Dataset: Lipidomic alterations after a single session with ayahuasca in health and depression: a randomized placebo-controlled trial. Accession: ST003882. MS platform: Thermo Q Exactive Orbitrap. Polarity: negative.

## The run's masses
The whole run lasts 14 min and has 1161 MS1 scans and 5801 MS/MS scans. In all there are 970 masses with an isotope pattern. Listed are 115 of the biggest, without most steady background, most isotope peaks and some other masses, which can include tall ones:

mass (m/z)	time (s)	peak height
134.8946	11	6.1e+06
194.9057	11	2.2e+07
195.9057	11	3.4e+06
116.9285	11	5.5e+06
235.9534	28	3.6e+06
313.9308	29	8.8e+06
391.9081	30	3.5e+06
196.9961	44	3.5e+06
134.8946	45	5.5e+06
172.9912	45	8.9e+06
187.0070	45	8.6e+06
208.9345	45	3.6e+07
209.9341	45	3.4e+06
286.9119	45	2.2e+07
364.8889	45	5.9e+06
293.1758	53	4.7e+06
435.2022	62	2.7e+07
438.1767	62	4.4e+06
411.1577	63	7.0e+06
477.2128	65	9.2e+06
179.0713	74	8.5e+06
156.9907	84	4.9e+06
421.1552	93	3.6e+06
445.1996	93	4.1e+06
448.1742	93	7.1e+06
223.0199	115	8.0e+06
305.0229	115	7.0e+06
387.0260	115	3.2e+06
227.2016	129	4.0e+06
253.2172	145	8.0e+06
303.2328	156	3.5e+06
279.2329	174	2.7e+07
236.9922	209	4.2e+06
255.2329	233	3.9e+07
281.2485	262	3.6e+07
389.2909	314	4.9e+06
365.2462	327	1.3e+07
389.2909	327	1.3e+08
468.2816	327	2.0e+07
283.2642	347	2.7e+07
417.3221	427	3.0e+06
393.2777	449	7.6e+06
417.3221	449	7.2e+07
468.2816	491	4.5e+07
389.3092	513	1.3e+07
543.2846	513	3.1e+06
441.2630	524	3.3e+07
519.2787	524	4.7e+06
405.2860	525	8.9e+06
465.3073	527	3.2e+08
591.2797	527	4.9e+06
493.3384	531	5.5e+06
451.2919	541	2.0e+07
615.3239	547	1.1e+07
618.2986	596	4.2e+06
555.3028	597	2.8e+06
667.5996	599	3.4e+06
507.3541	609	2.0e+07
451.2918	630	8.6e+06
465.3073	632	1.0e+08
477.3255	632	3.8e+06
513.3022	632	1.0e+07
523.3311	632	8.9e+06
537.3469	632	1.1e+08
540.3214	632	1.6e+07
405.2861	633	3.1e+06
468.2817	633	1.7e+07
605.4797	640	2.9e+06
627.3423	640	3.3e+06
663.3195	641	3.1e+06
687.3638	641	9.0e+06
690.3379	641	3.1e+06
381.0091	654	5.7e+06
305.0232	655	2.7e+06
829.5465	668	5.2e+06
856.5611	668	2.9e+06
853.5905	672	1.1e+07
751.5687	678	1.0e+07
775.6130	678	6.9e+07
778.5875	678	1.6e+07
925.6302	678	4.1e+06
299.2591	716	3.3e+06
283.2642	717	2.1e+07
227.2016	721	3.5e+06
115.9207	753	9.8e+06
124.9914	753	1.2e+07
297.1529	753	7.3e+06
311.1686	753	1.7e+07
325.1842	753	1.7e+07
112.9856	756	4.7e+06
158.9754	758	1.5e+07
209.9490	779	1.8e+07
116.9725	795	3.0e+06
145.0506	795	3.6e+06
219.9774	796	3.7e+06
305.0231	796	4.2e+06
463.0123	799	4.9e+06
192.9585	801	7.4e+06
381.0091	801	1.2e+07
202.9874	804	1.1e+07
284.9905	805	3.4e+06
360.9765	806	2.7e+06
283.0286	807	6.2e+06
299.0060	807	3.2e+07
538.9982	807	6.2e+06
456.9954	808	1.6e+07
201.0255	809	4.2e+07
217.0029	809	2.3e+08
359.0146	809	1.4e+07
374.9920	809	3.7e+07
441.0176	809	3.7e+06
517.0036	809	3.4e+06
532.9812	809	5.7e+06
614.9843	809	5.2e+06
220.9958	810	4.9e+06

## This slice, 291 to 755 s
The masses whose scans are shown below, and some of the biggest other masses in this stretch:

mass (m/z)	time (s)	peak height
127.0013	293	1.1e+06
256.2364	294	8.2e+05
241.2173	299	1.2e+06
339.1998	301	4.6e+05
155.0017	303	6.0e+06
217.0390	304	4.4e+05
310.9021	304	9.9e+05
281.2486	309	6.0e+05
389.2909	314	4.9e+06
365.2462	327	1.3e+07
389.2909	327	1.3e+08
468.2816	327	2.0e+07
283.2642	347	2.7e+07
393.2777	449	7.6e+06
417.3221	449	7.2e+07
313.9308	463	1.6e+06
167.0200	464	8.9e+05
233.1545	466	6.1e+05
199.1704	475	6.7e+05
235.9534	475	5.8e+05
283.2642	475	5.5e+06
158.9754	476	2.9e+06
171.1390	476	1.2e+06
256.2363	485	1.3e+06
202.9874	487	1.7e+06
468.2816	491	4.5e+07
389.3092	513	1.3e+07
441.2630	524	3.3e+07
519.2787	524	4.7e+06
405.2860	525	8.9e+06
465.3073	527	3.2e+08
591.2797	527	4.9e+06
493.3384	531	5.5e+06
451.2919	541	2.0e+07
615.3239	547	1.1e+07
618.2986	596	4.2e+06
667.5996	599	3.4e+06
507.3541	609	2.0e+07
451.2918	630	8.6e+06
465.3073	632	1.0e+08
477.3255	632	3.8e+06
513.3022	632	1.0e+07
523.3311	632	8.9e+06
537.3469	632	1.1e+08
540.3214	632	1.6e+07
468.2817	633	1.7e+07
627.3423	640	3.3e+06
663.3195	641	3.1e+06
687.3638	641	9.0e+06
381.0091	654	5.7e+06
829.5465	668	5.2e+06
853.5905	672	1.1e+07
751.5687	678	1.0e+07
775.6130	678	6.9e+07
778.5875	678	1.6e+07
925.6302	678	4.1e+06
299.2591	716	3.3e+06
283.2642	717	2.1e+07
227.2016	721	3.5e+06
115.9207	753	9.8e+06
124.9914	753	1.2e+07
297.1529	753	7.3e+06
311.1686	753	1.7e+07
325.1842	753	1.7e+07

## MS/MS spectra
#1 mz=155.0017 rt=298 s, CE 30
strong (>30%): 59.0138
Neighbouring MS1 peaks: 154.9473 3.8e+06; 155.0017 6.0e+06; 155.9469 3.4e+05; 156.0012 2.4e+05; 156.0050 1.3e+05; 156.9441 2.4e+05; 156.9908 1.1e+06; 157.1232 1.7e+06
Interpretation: Ranked ion formulas (unconfirmed): C3H7O5S-, score 0.79; C5H4N2O2P-, score 0.09. The first would be C3H8O5S as [M-H]-. Low-mass fragments fit 59.0138 C2H3O2-.

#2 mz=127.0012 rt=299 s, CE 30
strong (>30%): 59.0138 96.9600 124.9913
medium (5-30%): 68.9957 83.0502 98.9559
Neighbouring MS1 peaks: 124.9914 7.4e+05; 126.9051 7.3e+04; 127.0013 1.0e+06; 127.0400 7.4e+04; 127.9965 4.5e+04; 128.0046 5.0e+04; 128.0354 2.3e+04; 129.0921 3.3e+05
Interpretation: Low-mass fragments fit 59.0138 C2H3O2-.

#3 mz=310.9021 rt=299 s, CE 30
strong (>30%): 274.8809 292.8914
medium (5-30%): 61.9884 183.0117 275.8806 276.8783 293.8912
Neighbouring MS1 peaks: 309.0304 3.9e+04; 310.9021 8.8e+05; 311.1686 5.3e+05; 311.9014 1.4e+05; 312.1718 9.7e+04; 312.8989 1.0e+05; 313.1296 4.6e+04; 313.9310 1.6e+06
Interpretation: Reads as inorganic or metal-containing ion. Confidence 0.80.

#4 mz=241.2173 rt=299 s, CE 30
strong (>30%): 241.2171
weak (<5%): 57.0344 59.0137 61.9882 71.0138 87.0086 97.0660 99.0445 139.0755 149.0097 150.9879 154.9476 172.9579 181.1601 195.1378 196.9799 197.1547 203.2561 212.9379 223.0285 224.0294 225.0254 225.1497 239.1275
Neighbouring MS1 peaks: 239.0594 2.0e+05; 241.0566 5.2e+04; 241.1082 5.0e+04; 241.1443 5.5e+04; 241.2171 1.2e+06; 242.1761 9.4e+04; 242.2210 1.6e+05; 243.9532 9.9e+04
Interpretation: Tentative composition C15H29O2-.

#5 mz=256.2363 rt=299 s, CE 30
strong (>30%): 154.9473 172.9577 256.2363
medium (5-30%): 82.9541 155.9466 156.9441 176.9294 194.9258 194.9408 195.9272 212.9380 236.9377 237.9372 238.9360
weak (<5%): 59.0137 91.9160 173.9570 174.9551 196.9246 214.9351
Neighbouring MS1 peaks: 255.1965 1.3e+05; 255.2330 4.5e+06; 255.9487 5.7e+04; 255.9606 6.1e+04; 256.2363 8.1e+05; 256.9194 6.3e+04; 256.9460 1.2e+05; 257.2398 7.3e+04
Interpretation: The ion is C16H31O2-. What was isolated is the M+1 isotope of that ion.

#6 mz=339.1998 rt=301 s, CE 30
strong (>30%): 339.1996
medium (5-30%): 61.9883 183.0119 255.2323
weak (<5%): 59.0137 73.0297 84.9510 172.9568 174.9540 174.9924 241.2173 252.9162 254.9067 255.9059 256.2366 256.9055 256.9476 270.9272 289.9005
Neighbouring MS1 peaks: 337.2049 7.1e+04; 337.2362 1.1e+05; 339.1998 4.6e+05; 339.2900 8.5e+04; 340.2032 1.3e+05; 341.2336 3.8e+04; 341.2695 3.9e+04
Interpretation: Low-mass fragments fit 73.0297 C3H5O2-, 59.0137 C2H3O2-.

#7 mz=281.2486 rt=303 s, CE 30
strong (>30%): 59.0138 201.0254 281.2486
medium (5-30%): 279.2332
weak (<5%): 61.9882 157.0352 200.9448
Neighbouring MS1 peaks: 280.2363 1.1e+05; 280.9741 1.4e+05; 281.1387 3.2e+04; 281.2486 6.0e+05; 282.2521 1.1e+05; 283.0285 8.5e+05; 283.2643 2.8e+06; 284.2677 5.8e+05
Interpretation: Tentative composition C18H33O2-.

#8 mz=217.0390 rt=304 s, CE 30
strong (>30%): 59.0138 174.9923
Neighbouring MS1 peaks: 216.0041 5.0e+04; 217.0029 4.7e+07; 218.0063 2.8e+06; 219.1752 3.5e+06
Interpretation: Ranked ion formulas (unconfirmed): C5H13O7S-, score 0.23. Losses from the precursor: C3H6 to 174.9923. Low-mass fragments fit 59.0138 C2H3O2-. The spectrum may be mixed.

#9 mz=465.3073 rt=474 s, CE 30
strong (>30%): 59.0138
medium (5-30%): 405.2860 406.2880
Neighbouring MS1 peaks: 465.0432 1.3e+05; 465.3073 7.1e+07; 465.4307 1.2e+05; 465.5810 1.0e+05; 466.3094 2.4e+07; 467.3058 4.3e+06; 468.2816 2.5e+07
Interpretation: Ranked ion formulas (unconfirmed): C23H45O9-, score 0.82. If C23H45O9-: assigned ions: 405.2860 C21H41O7-, 59.0138 C2H3O2-. Losses from the precursor: C2H4O2 to 405.2860.

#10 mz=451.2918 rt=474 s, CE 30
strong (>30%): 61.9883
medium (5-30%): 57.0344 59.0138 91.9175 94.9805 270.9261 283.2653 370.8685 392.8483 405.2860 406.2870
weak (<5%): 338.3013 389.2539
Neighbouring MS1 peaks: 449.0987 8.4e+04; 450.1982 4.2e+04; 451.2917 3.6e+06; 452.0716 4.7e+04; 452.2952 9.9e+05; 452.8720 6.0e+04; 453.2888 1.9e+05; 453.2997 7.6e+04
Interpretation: Ranked ion formulas (unconfirmed): C23H39N4O5-, score 0.09. Losses from the precursor: CH2O2 to 405.2860. Low-mass fragments fit 59.0138 C2H3O2-, 57.0344 C3H5O-.

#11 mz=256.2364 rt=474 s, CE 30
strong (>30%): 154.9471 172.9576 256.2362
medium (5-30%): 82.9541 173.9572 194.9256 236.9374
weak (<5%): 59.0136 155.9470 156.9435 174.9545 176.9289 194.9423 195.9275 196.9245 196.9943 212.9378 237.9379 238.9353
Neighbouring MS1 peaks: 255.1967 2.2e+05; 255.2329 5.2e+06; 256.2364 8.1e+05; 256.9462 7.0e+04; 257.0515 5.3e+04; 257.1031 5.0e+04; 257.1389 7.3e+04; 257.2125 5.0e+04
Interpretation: The ion is C16H31O2-. What was isolated is the M+1 isotope of that ion.

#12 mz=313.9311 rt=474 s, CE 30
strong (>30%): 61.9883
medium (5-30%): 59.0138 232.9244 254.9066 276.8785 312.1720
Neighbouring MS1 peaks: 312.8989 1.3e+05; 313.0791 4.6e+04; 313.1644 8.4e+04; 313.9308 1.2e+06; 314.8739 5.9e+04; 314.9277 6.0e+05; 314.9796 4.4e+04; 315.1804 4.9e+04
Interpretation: Likely salt cluster ion: C2H8NO8SNa3K-. Confidence 0.96.

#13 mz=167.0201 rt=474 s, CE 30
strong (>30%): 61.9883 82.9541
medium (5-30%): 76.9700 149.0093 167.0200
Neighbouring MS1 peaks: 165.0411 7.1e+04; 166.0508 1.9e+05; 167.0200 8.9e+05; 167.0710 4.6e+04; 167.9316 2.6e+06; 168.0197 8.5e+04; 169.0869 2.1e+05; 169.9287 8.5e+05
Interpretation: Likely magnesium adduct ion: MgC3H10NO3Cl-. Confidence 0.72.

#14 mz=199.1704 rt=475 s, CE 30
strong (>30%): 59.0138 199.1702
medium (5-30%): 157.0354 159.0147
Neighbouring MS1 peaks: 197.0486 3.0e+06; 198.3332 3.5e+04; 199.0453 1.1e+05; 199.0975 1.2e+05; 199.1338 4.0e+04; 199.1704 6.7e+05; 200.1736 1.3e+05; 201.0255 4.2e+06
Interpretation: C12H23O2-; most likely C12H24O2 as [M-H]-. No structure assigned. Confidence 0.72.
Annotated peaks: 59.0138: C2H3O2-; 199.1702: C12H23O2- precursor

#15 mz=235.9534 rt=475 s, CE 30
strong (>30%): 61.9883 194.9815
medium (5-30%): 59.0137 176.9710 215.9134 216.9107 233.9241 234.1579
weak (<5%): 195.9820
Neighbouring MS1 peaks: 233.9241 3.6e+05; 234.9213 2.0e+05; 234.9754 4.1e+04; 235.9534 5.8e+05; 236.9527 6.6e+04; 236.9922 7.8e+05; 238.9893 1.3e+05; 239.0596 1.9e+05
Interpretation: Reads as inorganic or metal-containing ion. Confidence 0.80.

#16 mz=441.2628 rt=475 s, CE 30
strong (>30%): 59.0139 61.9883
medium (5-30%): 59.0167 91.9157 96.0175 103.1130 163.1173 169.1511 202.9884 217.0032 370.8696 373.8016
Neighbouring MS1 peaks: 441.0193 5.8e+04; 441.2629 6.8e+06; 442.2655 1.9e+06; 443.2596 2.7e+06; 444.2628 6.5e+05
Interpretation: Low-mass fragments fit 103.1130 C6H15O-, 59.0139 C2H3O2-.

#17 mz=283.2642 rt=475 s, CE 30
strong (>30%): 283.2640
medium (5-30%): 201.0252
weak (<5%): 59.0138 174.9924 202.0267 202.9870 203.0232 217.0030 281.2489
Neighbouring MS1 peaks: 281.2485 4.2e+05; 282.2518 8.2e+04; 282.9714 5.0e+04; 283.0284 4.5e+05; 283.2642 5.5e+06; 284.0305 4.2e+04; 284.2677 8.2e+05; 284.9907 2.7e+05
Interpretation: C18H35O2-; most likely C18H36O2 as [M-H]-. No structure assigned.

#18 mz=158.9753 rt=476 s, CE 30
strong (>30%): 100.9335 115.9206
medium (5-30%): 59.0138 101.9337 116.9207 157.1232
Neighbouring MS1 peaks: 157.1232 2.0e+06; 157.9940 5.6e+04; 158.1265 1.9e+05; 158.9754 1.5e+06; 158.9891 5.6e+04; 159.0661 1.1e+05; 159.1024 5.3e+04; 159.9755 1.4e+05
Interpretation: Reads as inorganic or metal-containing ion. Confidence 0.80.

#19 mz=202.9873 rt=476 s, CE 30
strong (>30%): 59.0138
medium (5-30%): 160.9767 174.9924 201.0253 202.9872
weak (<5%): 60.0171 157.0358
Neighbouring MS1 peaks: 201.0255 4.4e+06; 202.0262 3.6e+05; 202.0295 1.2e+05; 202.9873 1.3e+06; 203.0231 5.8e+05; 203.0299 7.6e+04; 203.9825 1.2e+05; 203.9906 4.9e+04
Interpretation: Losses from the precursor: CO to 174.9924. Low-mass fragments fit 59.0138 C2H3O2-.

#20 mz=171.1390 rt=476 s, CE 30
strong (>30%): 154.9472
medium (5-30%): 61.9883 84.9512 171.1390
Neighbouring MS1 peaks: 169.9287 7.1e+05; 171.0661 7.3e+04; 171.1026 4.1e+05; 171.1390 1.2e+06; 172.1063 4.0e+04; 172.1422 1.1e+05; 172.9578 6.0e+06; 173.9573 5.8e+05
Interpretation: C10H19O2-; most likely C10H20O2 as [M-H]-. No structure assigned. Some main peaks are unassigned, so the spectrum may be mixed.

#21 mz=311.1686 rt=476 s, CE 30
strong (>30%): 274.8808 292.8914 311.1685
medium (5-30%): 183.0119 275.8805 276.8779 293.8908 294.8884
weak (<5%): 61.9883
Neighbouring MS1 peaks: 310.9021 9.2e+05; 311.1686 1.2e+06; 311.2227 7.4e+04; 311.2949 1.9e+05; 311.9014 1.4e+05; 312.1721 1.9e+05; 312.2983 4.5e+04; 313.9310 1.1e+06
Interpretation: C17H27O3S-; most likely C17H28O3S as [M-H]-. No structure assigned. Some main peaks are unassigned, so the spectrum may be mixed. The spectrum may be mixed.

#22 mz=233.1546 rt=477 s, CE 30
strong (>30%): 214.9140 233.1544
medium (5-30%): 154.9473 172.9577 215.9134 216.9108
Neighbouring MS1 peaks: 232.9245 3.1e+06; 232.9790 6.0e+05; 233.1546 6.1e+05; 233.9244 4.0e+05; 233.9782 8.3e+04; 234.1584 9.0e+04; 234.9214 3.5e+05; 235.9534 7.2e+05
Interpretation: Reads as inorganic or metal-containing ion. Confidence 0.80. The spectrum may be mixed.

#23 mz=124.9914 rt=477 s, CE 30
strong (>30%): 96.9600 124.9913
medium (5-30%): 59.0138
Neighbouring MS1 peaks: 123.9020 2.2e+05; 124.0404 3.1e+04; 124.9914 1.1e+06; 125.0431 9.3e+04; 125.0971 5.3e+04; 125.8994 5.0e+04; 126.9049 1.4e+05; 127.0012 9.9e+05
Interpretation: [M-H]- of C2H6O4S, probably Ethyl sulfate, CCOS(=O)(=O)O. Confidence 0.88. Class: Organic sulfuric acids and derivatives.
Ranked candidates for C2H6O4S [M-H]-: 88% Ethyl sulfate, CCOS(=O)(=O)O; 12% not listed
Annotated peaks: 59.0138: C2H3O2-; 96.9600: HO4S- hydrogen sulfate; 124.9913: C2H5O4S- precursor

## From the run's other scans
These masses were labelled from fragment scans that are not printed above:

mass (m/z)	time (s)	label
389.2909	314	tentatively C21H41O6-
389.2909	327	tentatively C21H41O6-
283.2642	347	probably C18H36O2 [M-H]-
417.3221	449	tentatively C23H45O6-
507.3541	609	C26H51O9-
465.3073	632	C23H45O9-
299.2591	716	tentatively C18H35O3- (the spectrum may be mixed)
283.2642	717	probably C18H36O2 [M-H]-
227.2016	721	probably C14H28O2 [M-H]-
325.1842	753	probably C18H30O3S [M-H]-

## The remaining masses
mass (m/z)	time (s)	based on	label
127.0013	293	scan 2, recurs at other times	unknown (perhaps background, or a peak's tail)
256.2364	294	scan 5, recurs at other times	perhaps an isotope peak of C16H31O2- (perhaps background, or a peak's tail)
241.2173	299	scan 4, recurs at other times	tentatively C15H29O2- (perhaps background, or a peak's tail)
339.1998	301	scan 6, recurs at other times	unknown (perhaps background, or a peak's tail)
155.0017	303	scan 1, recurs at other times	unknown (perhaps background, or a peak's tail)
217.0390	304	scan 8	unknown
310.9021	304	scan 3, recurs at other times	probably an inorganic or metal-containing ion (perhaps background, or a peak's tail)
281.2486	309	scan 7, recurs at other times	tentatively C18H33O2- (perhaps background, or a peak's tail)
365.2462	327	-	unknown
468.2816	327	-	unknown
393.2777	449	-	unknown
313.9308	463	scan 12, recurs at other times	probably a salt cluster ion (perhaps background, or a peak's tail)
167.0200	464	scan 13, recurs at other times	probably a magnesium adduct ion (perhaps background, or a peak's tail)
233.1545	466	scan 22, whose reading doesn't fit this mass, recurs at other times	unknown (perhaps background, or a peak's tail)
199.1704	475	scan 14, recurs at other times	probably C12H24O2 [M-H]- (perhaps background, or a peak's tail)
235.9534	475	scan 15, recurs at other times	probably an inorganic or metal-containing ion (perhaps background, or a peak's tail)
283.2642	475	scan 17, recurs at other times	probably C18H36O2 [M-H]- (perhaps background, or a peak's tail)
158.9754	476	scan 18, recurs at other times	probably an inorganic or metal-containing ion (perhaps background, or a peak's tail)
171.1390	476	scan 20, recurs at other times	probably C10H20O2 [M-H]- (the spectrum may be mixed) (perhaps background, or a peak's tail)
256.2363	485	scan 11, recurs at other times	perhaps an isotope peak of C16H31O2- (perhaps background, or a peak's tail)
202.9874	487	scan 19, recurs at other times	unknown (perhaps background, or a peak's tail)
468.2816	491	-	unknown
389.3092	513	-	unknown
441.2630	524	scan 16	unknown
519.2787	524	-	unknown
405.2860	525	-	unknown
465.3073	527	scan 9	unknown
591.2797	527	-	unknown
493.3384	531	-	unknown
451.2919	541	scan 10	unknown
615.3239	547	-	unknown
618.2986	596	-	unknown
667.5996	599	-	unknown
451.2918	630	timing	probably [M+HCOO]- of the molecule that gives 465.3073 (C21H42O7)
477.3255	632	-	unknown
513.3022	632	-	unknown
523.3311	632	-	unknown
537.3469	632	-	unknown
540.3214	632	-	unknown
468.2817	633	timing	probably [M+NO3]- of the molecule that gives 465.3073 (C21H42O7)
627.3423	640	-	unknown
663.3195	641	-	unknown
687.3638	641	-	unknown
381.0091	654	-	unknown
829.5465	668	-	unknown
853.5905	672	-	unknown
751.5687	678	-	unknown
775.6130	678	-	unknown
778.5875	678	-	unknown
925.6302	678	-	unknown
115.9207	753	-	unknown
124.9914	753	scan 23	likely Ethyl sulfate, C2H6O4S [M-H]-
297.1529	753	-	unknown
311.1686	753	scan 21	probably C17H28O3S [M-H]- (the spectrum may be mixed)

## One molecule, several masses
- At 632 s, 3 masses probably come from one molecule, C21H42O7: 465.3073 [M+CH3COO]-, 451.2918 [M+HCOO]- and 468.2817 [M+NO3]-.